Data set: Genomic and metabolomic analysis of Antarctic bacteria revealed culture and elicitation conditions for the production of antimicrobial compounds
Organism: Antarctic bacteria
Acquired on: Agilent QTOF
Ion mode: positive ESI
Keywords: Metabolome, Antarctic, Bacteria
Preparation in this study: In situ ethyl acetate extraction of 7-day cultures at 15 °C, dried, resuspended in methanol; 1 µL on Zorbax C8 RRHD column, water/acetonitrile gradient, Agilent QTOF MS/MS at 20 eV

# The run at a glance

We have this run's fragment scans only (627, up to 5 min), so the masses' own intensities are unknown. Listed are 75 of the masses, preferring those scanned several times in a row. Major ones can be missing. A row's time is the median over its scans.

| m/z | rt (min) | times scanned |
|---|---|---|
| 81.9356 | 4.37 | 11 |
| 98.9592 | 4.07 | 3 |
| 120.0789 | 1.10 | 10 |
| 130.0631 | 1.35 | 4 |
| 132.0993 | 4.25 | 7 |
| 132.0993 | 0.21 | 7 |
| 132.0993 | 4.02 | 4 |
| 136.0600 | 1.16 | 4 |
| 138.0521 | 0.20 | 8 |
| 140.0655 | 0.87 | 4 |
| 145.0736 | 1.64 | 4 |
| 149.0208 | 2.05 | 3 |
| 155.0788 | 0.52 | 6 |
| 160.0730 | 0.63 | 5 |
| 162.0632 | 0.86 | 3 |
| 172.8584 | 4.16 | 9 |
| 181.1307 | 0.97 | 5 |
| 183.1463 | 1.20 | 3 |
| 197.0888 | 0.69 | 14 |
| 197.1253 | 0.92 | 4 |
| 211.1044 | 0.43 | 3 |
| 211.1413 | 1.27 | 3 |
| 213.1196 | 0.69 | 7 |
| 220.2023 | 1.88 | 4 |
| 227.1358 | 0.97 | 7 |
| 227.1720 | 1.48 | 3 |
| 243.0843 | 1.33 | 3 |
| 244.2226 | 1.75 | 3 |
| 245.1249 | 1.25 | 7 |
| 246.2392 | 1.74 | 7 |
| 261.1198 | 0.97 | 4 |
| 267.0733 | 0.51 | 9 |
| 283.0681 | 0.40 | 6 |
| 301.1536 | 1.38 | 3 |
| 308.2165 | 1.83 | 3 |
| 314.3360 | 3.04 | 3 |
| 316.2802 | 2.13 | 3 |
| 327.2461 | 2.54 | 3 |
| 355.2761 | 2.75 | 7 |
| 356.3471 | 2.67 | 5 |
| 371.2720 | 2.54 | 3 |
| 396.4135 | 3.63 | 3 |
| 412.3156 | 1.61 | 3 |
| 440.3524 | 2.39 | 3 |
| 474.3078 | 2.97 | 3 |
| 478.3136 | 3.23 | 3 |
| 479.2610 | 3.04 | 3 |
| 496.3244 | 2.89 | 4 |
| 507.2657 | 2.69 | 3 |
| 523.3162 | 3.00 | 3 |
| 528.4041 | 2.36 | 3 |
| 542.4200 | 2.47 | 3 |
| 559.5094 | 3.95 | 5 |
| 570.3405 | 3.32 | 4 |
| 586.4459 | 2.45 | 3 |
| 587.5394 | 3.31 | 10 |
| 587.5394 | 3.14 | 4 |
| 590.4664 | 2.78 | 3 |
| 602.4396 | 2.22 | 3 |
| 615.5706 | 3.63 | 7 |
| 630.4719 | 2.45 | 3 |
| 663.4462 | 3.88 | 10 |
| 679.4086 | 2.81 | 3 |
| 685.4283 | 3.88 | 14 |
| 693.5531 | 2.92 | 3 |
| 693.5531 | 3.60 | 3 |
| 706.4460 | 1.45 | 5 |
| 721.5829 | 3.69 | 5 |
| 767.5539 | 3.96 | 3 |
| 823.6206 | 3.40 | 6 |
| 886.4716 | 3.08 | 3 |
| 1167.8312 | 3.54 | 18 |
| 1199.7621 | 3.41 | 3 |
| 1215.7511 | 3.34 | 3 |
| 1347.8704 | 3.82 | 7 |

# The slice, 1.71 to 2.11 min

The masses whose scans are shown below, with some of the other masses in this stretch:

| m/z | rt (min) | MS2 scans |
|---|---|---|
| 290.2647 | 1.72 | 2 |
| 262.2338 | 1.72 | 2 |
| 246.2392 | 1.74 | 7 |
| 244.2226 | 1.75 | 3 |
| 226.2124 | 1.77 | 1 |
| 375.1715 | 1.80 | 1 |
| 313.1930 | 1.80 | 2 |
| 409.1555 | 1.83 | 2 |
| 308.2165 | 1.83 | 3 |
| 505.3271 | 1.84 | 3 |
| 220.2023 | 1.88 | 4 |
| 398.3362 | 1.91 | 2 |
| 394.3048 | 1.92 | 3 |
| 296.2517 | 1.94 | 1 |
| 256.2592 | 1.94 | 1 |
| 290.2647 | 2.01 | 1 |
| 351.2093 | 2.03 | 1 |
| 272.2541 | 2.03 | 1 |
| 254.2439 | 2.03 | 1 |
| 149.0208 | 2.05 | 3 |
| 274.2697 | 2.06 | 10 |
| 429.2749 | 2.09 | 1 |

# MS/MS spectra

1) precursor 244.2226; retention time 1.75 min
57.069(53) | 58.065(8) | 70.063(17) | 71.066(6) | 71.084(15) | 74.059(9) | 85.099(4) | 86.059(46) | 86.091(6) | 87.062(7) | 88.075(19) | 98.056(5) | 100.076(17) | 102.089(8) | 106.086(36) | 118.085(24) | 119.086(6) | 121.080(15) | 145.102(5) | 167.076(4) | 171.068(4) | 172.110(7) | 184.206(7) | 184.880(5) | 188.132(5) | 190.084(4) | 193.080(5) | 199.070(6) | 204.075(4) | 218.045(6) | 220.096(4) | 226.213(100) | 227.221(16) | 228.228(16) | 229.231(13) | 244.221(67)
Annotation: Mass differences fit H2O to 226.213. No confident formula. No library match.

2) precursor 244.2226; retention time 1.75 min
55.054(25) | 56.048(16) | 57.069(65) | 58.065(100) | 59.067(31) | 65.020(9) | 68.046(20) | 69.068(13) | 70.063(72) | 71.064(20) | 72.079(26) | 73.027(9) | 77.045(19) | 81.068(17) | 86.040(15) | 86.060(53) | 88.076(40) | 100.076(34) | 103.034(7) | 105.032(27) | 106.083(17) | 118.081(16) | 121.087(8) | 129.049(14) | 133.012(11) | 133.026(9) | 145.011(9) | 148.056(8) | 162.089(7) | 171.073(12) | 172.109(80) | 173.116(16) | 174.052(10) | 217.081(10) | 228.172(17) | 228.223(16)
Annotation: No confident formula. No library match.

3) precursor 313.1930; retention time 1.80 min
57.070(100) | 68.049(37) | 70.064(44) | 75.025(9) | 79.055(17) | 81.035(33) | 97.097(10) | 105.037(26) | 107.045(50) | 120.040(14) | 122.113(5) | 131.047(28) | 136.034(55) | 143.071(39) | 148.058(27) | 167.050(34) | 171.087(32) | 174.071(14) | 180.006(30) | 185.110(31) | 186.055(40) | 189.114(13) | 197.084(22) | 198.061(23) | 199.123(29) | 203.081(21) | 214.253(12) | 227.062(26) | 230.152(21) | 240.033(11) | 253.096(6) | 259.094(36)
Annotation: Low-mass fragments fit 79.055 C6H7+, 70.064 C4H8N+, 57.070 C4H9+. No confident formula. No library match.

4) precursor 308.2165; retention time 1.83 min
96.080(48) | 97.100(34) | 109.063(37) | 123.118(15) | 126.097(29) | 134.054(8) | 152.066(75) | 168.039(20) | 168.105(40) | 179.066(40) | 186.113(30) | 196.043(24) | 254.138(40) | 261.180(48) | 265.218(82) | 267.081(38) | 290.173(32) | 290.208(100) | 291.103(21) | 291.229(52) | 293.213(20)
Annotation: Mass differences fit H2O to 290.208. Low-mass fragments fit 123.118 C9H15+, 97.100 C7H13+. No confident formula. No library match.

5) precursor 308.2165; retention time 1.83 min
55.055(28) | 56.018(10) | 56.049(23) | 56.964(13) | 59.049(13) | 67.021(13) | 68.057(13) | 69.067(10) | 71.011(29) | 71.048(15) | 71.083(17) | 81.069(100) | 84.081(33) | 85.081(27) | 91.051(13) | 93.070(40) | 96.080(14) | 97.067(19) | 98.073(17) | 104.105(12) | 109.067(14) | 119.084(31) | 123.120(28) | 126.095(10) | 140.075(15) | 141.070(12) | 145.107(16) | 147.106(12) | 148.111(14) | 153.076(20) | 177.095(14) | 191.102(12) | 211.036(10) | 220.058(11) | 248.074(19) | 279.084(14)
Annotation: Low-mass fragments fit 93.070 C7H9+, 84.081 C5H10N+, 71.011 C3H3O2+, 59.049 C3H7O+, 56.049 C3H6N+, 55.055 C4H7+. No confident formula. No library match.

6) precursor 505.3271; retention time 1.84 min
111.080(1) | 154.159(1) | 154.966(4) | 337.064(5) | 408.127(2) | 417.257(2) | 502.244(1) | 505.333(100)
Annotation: Tentative composition C24H50NaO9+. This ion alone may not settle the call.

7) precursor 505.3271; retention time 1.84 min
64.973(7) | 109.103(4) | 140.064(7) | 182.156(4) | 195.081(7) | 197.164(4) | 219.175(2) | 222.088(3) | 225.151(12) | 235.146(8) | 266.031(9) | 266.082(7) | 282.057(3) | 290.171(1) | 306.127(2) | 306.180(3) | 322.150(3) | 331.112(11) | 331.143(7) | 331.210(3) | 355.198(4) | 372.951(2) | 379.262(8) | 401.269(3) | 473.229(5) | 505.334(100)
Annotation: Tentative composition C24H50NaO9+. This ion alone may not settle the call.

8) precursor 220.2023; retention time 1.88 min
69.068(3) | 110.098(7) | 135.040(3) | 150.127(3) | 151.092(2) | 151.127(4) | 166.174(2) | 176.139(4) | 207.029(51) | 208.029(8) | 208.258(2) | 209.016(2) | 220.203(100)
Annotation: Ion formula C13H27NNa+; adduct and structure open. This ion alone may not settle the call.

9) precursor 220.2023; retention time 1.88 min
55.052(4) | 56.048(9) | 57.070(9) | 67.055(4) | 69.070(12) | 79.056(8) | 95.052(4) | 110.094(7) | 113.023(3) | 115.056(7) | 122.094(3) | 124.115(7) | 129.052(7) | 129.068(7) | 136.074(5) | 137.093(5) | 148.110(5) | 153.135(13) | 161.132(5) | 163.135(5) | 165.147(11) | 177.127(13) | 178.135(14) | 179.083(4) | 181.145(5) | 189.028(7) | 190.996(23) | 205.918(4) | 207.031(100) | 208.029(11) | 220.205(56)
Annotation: Ion formula C13H27NNa+; adduct and structure open. This ion alone may not settle the call. Some main peaks are unassigned, so the spectrum may be mixed.

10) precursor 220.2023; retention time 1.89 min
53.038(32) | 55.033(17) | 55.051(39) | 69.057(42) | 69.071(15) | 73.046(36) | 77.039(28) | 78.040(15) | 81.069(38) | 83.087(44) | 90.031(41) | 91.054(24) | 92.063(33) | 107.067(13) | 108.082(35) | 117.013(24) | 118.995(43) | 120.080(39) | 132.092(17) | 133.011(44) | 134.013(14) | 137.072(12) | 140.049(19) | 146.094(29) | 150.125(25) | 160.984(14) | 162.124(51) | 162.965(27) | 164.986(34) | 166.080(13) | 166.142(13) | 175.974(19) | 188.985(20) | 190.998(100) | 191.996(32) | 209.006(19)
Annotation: Ion formula C13H27NNa+; adduct and structure open. This ion alone may not settle the call. Some main peaks are unassigned, so the spectrum may be mixed.

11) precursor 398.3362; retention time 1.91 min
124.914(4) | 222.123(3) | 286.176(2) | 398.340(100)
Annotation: Tentative composition C27H44NO+. This scan alone may not settle the call.

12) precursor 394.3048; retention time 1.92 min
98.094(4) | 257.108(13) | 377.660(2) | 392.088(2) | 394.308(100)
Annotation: Tentative composition C27H40NO+. This scan alone may not settle the call.

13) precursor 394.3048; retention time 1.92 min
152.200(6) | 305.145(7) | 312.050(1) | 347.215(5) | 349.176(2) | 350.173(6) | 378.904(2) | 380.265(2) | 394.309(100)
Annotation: Tentative composition C27H40NO+. This scan alone may not settle the call.

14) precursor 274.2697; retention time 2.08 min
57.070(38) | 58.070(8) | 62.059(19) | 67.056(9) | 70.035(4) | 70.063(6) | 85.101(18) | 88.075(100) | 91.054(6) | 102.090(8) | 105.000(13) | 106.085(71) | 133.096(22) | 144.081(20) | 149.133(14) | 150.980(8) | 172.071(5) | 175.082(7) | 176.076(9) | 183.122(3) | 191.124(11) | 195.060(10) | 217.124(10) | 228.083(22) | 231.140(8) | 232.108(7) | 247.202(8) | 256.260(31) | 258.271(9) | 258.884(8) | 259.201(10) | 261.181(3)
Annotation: Mass differences fit H2O to 256.260. Low-mass fragments fit 106.085 C4H12NO2+, 70.063 C4H8N+, 62.059 C2H8NO+, 57.070 C4H9+. No confident formula. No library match.

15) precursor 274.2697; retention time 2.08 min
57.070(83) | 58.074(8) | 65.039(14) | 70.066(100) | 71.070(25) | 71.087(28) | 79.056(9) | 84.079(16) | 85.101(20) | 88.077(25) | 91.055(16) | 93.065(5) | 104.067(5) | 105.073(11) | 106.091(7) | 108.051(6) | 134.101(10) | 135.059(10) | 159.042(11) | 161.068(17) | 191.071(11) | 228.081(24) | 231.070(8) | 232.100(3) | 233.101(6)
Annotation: Low-mass fragments fit 71.087 C5H11+, 70.066 C4H8N+, 65.039 C5H5+, 57.070 C4H9+. No confident formula. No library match.

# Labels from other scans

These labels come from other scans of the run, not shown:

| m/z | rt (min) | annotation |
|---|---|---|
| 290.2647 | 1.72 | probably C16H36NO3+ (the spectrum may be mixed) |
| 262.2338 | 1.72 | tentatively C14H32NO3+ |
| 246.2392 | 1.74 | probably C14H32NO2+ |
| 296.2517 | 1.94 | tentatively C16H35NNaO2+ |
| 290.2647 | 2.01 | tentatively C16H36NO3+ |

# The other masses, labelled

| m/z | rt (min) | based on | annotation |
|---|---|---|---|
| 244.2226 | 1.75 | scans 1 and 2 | unassigned |
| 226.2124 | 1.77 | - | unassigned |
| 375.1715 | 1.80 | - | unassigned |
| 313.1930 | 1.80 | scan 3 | unassigned |
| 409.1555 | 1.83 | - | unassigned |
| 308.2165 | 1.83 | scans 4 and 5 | unassigned |
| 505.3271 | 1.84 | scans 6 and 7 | tentatively C24H50NaO9+ |
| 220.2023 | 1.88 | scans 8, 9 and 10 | probably C13H27NNa+ |
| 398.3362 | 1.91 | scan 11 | tentatively C27H44NO+ |
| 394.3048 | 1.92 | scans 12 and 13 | tentatively C27H40NO+ |
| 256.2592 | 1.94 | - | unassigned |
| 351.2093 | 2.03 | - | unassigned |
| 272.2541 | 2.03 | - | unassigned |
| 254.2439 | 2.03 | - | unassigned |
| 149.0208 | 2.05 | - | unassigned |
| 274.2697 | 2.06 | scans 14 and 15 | unassigned |
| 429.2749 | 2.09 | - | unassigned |